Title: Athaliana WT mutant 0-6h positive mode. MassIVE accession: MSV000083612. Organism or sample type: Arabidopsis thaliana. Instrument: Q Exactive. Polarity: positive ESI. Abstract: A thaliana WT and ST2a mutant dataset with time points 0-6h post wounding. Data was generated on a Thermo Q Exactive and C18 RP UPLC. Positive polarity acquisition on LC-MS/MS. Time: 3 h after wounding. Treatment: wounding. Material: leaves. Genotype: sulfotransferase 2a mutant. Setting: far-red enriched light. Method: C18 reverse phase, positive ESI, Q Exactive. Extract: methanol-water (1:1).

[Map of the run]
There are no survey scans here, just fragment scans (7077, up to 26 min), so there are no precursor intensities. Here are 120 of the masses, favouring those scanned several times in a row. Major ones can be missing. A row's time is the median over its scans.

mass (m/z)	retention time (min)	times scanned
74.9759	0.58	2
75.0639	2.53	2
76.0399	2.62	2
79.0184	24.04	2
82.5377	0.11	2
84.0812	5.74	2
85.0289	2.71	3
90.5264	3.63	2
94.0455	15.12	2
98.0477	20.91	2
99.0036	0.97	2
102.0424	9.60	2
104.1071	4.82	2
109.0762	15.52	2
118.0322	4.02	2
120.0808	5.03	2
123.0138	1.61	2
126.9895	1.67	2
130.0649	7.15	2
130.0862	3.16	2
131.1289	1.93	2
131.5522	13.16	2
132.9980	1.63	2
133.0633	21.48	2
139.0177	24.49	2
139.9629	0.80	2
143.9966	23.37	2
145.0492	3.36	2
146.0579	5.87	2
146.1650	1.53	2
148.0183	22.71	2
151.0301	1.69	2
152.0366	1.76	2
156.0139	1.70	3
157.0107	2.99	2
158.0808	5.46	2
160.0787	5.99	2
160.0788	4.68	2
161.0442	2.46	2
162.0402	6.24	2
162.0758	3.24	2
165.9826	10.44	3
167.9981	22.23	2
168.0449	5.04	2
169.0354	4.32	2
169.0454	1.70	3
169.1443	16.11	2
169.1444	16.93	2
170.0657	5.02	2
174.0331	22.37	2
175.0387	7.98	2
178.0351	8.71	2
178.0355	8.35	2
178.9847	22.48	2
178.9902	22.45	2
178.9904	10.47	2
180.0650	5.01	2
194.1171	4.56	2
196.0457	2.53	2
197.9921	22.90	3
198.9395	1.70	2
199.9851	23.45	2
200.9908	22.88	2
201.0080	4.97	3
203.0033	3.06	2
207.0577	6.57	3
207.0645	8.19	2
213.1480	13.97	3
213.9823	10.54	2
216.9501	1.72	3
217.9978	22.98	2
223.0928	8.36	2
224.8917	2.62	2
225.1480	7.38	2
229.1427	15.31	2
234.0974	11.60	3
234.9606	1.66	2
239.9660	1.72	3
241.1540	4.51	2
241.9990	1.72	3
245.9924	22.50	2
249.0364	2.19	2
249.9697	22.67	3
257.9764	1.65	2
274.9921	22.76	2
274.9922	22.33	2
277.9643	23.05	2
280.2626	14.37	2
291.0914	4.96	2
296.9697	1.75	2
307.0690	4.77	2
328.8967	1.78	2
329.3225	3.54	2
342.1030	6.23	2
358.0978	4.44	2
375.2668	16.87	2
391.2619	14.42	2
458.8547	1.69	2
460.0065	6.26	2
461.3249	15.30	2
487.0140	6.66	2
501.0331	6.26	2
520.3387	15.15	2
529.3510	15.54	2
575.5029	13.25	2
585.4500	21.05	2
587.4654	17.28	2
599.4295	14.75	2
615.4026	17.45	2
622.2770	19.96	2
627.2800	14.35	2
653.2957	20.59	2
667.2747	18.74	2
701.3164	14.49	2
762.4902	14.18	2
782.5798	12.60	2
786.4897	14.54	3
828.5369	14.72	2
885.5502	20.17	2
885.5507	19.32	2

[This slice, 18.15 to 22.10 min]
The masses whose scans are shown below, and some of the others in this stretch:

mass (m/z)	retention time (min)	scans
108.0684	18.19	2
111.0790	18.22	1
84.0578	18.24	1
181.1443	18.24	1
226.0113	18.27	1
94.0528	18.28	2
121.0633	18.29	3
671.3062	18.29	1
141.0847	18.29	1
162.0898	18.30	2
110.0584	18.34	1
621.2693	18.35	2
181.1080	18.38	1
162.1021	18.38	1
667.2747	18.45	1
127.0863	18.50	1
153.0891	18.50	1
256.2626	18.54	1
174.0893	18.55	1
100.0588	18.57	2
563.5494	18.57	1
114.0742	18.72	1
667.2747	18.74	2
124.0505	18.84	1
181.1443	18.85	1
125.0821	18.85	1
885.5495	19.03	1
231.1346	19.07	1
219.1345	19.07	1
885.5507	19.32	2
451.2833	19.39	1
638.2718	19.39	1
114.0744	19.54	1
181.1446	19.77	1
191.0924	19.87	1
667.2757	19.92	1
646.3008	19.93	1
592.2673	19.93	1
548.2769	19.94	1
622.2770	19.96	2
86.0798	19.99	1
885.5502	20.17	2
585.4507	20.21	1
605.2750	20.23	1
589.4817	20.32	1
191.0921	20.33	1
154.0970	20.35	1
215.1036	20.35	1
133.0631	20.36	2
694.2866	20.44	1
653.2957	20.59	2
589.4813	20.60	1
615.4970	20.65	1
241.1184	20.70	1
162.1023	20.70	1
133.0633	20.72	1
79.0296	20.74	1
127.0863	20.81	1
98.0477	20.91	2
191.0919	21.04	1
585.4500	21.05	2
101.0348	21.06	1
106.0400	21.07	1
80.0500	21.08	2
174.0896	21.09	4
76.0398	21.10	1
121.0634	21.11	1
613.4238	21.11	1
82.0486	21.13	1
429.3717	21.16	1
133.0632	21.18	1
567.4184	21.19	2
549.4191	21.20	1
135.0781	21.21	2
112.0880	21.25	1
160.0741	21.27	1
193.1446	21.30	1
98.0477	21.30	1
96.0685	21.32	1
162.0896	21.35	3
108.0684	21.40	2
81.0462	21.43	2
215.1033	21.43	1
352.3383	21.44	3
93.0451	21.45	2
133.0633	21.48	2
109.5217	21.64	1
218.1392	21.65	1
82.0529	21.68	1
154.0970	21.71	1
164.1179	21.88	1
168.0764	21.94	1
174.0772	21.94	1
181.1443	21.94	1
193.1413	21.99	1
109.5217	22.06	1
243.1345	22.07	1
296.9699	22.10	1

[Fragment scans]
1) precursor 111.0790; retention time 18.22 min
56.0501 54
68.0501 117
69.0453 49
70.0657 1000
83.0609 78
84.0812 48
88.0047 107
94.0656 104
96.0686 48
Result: By mass alone: 83.0609 C4H7N2+, 70.0657 C4H8N+, 68.0501 C4H6N+, 56.0501 C3H6N+.

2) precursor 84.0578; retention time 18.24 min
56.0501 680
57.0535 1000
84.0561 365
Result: C3H6N3+; most likely C3H5N3 as [M+H]+. No structure assigned.

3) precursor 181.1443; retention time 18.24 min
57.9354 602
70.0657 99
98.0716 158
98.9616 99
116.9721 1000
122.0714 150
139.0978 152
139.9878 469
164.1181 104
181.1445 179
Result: The ion is C9H17N4+. Another ion of the same compound would help confirm this. Some main peaks are unassigned, so the spectrum may be mixed.

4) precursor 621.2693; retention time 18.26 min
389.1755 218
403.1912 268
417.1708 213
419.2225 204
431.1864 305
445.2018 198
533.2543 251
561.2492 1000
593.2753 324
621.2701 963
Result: C36H37N4O6+; most likely C36H36N4O6 as [M+H]+. No structure assigned. Class: Tetrapyrroles and derivatives.
Peak formulas, by exact mass: m/z 389.1755 C25H25O4+; m/z 403.1912 C26H27O4+; m/z 419.2225 C27H31O4+; m/z 561.2492 C34H33N4O4+; m/z 593.2753 C35H37N4O5+; m/z 621.2701 C36H37N4O6+ (precursor)

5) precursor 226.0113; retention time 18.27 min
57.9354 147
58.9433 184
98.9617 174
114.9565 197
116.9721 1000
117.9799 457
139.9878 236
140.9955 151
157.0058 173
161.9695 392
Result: Reads as inorganic or metal-containing ion.

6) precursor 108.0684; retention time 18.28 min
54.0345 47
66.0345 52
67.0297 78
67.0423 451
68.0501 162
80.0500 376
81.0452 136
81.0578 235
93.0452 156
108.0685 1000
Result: Precursor loses HCN to 81.0578. By mass alone: 93.0452 C5H5N2+, 81.0452 C4H5N2+, 80.0500 C5H6N+, 68.0501 C4H6N+, 67.0297 C3H3N2+, 66.0345 C4H4N+, 54.0345 C3H4N+.

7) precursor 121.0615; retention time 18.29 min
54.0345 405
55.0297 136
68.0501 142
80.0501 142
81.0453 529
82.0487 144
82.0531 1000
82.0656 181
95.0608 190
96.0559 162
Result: By mass alone: 68.0501 C4H6N+, 55.0297 C2H3N2+, 54.0345 C3H4N+.

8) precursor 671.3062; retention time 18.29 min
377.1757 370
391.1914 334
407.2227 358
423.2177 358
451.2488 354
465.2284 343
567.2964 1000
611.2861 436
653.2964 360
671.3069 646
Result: C37H43N4O8+; most likely C37H42N4O8 as [M+H]+. No structure assigned. Class: Tetrapyrroles and derivatives. This scan alone may not settle the call.
Peak formulas, by exact mass: m/z 611.2861 C35H39N4O6+; m/z 653.2964 C37H41N4O7+; m/z 671.3069 C37H43N4O8+ (precursor)

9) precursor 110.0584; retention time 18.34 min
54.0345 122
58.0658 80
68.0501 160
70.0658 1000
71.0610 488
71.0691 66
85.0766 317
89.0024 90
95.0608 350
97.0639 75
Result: By mass alone: 70.0658 C4H8N+, 68.0501 C4H6N+, 58.0658 C3H8N+, 54.0345 C3H4N+.

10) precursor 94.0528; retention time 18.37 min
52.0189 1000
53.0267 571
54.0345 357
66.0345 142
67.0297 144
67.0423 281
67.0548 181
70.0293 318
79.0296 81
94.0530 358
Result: Precursor loses HCN to 67.0423. By mass alone: 79.0296 C4H3N2+, 67.0297 C3H3N2+, 66.0345 C4H4N+, 54.0345 C3H4N+, 52.0189 C3H2N+.

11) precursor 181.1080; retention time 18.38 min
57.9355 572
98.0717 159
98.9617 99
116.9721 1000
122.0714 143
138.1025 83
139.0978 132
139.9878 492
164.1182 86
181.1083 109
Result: Ion formula probably C8H13N4O+. Another ion of the same compound would help confirm this. Some main peaks are unassigned, so the spectrum may be mixed.

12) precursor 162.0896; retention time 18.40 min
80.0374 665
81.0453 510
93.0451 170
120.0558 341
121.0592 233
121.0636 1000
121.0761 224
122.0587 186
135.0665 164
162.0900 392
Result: By mass alone: 121.0761 C7H9N2+, 120.0558 C6H6N3+, 93.0451 C5H5N2+.

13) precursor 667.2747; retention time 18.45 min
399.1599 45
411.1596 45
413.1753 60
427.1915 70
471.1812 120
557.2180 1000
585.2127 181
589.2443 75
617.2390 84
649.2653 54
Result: Ion formula probably C37H39N4O8+. This scan alone may not settle the call.
Peak formulas, by exact mass: m/z 399.1599 C26H23O4+; m/z 411.1596 C27H23O4+; m/z 413.1753 C27H25O4+; m/z 617.2390 C36H33N4O6+; m/z 649.2653 C37H37N4O7+

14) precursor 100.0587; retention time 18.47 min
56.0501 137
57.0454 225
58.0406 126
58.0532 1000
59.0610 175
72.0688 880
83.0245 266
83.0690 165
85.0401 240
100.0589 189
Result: No annotation.

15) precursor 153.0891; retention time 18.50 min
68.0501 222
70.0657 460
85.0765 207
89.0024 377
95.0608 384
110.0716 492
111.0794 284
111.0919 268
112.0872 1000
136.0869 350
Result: Precursor loses C2H2O to 111.0794. By mass alone: 136.0869 C7H10N3+, 112.0872 C5H10N3+, 111.0919 C6H11N2+, 110.0716 C5H8N3+, 95.0608 C5H7N2+, 85.0765 C4H9N2+.

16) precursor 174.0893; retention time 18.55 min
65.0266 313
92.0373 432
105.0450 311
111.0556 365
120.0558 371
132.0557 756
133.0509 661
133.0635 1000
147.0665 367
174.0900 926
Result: By mass alone: 132.0557 C7H6N3+, 120.0558 C6H6N3+, 111.0556 C5H7N2O+, 105.0450 C6H5N2+.

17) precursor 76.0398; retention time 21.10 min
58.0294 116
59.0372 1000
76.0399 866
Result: Ion formula probably C2H6NO2+.
Peak formulas, by exact mass: m/z 58.0294 C2H4NO+; m/z 76.0399 C2H6NO2+ (precursor)
Chance of each structure for C2H5NO2 [M+H]+: N,N-dihydroxyethenamine, C=CN(O)O 0.11; Glycine, NCC(=O)O 0.08; Nitroethane, CC[N+](=O)[O-] 0.06; 2-hydroxyacetamide, NC(=O)CO 0.05; Acetohydroxamic acid, CC(=O)NO 0.04; not listed 0.66

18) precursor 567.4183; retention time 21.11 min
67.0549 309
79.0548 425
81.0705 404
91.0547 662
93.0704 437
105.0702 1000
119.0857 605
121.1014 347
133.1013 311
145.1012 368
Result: Ion formula probably C40H55O2+. Class: Prenol lipids.
Peak formulas, by exact mass: m/z 67.0549 C5H7+; m/z 79.0548 C6H7+; m/z 81.0705 C6H9+; m/z 91.0547 C7H7+; m/z 93.0704 C7H9+; m/z 105.0702 C8H9+; m/z 119.0857 C9H11+; m/z 121.1014 C9H13+; m/z 133.1013 C10H13+; m/z 145.1012 C11H13+

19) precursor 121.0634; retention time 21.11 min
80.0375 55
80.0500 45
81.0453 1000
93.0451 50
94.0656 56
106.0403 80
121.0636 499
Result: By mass alone: 106.0403 C5H4N3+, 81.0453 C4H5N2+.

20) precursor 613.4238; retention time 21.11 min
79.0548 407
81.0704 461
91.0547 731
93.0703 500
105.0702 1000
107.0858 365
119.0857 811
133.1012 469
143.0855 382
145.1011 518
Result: Ion formula probably C41H57O4+.
Peak formulas, by exact mass: m/z 79.0548 C6H7+; m/z 81.0704 C6H9+; m/z 91.0547 C7H7+; m/z 93.0703 C7H9+; m/z 105.0702 C8H9+; m/z 107.0858 C8H11+; m/z 119.0857 C9H11+; m/z 133.1012 C10H13+; m/z 143.0855 C11H11+; m/z 145.1011 C11H13+

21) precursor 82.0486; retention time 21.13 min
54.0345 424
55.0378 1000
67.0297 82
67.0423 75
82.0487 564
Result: Precursor loses HCN to 55.0378.

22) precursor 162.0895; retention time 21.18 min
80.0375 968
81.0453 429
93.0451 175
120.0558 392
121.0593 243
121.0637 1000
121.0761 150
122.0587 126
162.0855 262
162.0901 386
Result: By mass alone: 121.0761 C7H9N2+, 120.0558 C6H6N3+, 93.0451 C5H5N2+.

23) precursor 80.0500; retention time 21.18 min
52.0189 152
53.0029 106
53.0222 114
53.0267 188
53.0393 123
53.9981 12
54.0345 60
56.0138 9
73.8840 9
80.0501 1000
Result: Precursor loses HCN to 53.0393, C2H4 to 52.0189. By mass alone: 54.0345 C3H4N+, 53.0393 C4H5+, 52.0189 C3H2N+.

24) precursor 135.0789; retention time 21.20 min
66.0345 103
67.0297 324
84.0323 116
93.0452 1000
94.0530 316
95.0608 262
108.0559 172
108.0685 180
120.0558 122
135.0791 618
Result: Precursor loses HCN to 108.0685. By mass alone: 120.0558 C6H6N3+, 108.0559 C5H6N3+, 95.0608 C5H7N2+, 93.0452 C5H5N2+, 67.0297 C3H3N2+, 66.0345 C4H4N+.

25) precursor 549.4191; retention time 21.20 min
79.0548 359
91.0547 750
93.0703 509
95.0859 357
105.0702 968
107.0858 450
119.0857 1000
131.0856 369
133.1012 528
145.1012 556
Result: By mass alone: 145.1012 C11H13+, 133.1012 C10H13+, 131.0856 C10H11+, 119.0857 C9H11+, 107.0858 C8H11+, 105.0702 C8H9+, 95.0859 C7H11+, 93.0703 C7H9+, 91.0547 C7H7+, 79.0548 C6H7+. Candidate ion formulas, none certain: C39H53N2+ 0.47.

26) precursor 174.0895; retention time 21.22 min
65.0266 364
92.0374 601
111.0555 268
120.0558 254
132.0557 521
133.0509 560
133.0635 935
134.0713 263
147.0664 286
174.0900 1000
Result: By mass alone: 134.0713 C7H8N3+, 132.0557 C7H6N3+, 120.0558 C6H6N3+, 111.0555 C5H7N2O+.

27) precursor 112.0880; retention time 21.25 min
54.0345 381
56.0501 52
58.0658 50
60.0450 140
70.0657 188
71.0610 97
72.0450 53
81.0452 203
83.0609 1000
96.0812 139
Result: C5H10N3+; most likely C5H9N3 as [M+H]+. No structure assigned.
Peak formulas, by exact mass: m/z 54.0345 C3H4N+; m/z 56.0501 C3H6N+; m/z 58.0658 C3H8N+; m/z 70.0657 C4H8N+; m/z 71.0610 C3H7N2+; m/z 81.0452 C4H5N2+; m/z 83.0609 C4H7N2+
Chance of each structure for C5H9N3 [M+H]+: Betazole, NCCc1ccn[nH]1 0.21; N-methyl-1,2-dihydropyrimidin-6-amine, CNC1=CC=NCN1 0.03; not listed 0.76

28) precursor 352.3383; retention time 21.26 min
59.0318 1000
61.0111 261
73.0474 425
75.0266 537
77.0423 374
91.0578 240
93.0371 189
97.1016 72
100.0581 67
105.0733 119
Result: By mass alone: 97.1016 C7H13+.

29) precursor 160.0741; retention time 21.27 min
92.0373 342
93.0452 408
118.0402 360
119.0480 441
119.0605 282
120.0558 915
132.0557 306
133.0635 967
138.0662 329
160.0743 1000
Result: Precursor loses HCN to 133.0635. By mass alone: 132.0557 C7H6N3+, 120.0558 C6H6N3+, 119.0605 C7H7N2+, 118.0402 C6H4N3+, 93.0452 C5H5N2+.

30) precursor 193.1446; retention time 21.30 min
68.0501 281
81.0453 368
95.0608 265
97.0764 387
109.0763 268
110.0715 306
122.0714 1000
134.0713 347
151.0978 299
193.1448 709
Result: Ion formula probably C10H17N4+. This spectrum alone may not be enough to confirm it.
Peak formulas, by exact mass: m/z 68.0501 C4H6N+; m/z 81.0453 C4H5N2+; m/z 95.0608 C5H7N2+; m/z 97.0764 C5H9N2+; m/z 109.0763 C6H9N2+; m/z 110.0715 C5H8N3+; m/z 122.0714 C6H8N3+; m/z 134.0713 C7H8N3+; m/z 151.0978 C7H11N4+; m/z 193.1448 C10H17N4+ (precursor)

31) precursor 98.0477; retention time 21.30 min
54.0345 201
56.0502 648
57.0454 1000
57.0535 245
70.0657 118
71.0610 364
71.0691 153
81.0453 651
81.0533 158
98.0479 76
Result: By mass alone: 81.0453 C4H5N2+, 57.0454 C2H5N2+, 56.0502 C3H6N+, 54.0345 C3H4N+.

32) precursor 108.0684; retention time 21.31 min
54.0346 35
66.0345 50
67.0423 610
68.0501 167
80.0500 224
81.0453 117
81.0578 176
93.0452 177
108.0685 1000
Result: Precursor loses HCN to 81.0578. By mass alone: 93.0452 C5H5N2+, 81.0453 C4H5N2+, 80.0500 C5H6N+, 68.0501 C4H6N+, 66.0345 C4H4N+, 54.0346 C3H4N+.

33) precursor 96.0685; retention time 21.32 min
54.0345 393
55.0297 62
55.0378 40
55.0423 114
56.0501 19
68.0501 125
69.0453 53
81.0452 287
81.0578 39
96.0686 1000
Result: By mass alone: 81.0452 C4H5N2+, 69.0453 C3H5N2+, 68.0501 C4H6N+, 55.0297 C2H3N2+, 54.0345 C3H4N+.

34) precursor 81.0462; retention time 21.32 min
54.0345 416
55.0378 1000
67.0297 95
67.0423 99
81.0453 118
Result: C4H5N2+; most likely C4H4N2 as [M+H]+. No structure assigned. Some main peaks are unassigned, so the spectrum may be mixed.

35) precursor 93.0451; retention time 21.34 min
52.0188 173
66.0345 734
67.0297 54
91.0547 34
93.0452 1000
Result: C5H5N2+; most likely C5H4N2 as [M+H]+. No structure assigned.
Peak formulas, by exact mass: m/z 52.0188 C3H2N+; m/z 66.0345 C4H4N+; m/z 67.0297 C3H3N2+; m/z 93.0452 C5H5N2+ (precursor)

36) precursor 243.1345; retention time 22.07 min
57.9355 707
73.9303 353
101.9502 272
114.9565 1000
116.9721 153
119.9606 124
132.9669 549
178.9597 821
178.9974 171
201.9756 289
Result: Ion formula probably C12H15N6+. Another ion of the same compound would help confirm this. Some main peaks are unassigned, so the spectrum may be mixed.

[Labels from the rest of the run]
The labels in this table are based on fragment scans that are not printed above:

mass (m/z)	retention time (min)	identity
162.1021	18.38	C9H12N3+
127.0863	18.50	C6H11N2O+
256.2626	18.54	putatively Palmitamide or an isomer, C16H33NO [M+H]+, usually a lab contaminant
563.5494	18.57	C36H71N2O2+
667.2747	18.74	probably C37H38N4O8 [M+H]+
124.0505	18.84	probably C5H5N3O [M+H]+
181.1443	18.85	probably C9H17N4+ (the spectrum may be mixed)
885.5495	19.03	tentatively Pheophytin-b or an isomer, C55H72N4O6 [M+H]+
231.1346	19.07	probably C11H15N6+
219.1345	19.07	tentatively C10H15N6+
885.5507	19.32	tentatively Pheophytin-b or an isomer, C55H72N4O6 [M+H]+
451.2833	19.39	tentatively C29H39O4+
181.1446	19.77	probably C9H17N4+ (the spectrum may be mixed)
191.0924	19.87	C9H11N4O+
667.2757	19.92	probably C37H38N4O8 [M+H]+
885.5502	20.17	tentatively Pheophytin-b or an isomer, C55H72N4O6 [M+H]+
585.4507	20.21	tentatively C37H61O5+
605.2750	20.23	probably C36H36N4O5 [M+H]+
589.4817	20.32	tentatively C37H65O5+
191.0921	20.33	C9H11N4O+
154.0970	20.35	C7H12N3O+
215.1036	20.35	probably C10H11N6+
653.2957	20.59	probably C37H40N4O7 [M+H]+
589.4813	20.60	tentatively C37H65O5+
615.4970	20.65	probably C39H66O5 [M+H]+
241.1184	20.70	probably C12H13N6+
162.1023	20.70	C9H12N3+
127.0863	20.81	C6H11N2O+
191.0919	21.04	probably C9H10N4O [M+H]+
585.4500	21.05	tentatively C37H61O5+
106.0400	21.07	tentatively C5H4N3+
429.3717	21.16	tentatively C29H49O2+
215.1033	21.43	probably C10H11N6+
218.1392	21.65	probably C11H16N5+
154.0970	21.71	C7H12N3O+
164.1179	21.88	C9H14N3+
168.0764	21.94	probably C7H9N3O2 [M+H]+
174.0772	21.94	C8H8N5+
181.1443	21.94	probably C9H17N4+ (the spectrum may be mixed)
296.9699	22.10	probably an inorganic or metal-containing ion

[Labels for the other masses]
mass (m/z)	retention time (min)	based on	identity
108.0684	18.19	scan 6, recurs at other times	no label (perhaps background, or a peak's tail)
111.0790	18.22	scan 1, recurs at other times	no label (perhaps background, or a peak's tail)
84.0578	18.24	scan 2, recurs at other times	probably C3H5N3 [M+H]+ (perhaps background, or a peak's tail)
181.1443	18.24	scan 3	probably C9H17N4+ (the spectrum may be mixed)
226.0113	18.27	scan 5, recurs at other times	probably an inorganic or metal-containing ion (perhaps background, or a peak's tail)
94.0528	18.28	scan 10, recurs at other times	no label (perhaps background, or a peak's tail)
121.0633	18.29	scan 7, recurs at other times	no label (perhaps background, or a peak's tail)
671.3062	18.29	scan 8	probably C37H42N4O8 [M+H]+
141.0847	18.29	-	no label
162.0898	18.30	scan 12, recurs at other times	no label (perhaps background, or a peak's tail)
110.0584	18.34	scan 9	no label
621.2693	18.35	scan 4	probably C36H36N4O6 [M+H]+
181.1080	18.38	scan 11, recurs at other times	tentatively C8H13N4O+ (the spectrum may be mixed) (perhaps background, or a peak's tail)
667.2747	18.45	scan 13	tentatively C37H39N4O8+
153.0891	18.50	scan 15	no label
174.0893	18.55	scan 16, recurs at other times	no label (perhaps background, or a peak's tail)
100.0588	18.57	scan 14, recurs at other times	no label (perhaps background, or a peak's tail)
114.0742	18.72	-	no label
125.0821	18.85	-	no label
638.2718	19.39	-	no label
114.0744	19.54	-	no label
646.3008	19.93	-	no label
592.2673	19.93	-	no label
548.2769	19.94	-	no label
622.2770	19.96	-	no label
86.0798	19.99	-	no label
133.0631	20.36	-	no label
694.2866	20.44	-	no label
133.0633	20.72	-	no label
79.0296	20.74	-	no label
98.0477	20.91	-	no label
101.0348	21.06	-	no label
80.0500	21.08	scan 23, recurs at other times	no label (perhaps background, or a peak's tail)
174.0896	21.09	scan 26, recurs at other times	no label (perhaps background, or a peak's tail)
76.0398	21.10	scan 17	tentatively C2H6NO2+
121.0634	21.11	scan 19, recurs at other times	no label (perhaps background, or a peak's tail)
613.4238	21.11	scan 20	tentatively C41H57O4+
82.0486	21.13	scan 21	no label
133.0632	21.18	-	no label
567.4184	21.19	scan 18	tentatively C40H55O2+
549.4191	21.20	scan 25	no label
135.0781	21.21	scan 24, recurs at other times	no label (perhaps background, or a peak's tail)
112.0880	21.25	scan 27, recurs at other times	probably C5H9N3 [M+H]+ (perhaps background, or a peak's tail)
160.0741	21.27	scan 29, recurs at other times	no label (perhaps background, or a peak's tail)
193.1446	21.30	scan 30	tentatively C10H17N4+
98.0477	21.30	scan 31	no label
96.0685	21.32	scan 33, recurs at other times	no label (perhaps background, or a peak's tail)
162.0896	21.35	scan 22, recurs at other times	no label (perhaps background, or a peak's tail)
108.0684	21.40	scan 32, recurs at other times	no label (perhaps background, or a peak's tail)
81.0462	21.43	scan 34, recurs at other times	probably C4H4N2 [M+H]+ (the spectrum may be mixed) (perhaps background, or a peak's tail)
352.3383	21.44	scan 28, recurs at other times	no label (perhaps background, or a peak's tail)
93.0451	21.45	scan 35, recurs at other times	probably C5H4N2 [M+H]+ (perhaps background, or a peak's tail)
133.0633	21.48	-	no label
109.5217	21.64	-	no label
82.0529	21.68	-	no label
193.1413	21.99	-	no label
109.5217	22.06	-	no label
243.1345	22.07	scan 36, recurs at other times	tentatively C12H15N6+ (the spectrum may be mixed) (perhaps background, or a peak's tail)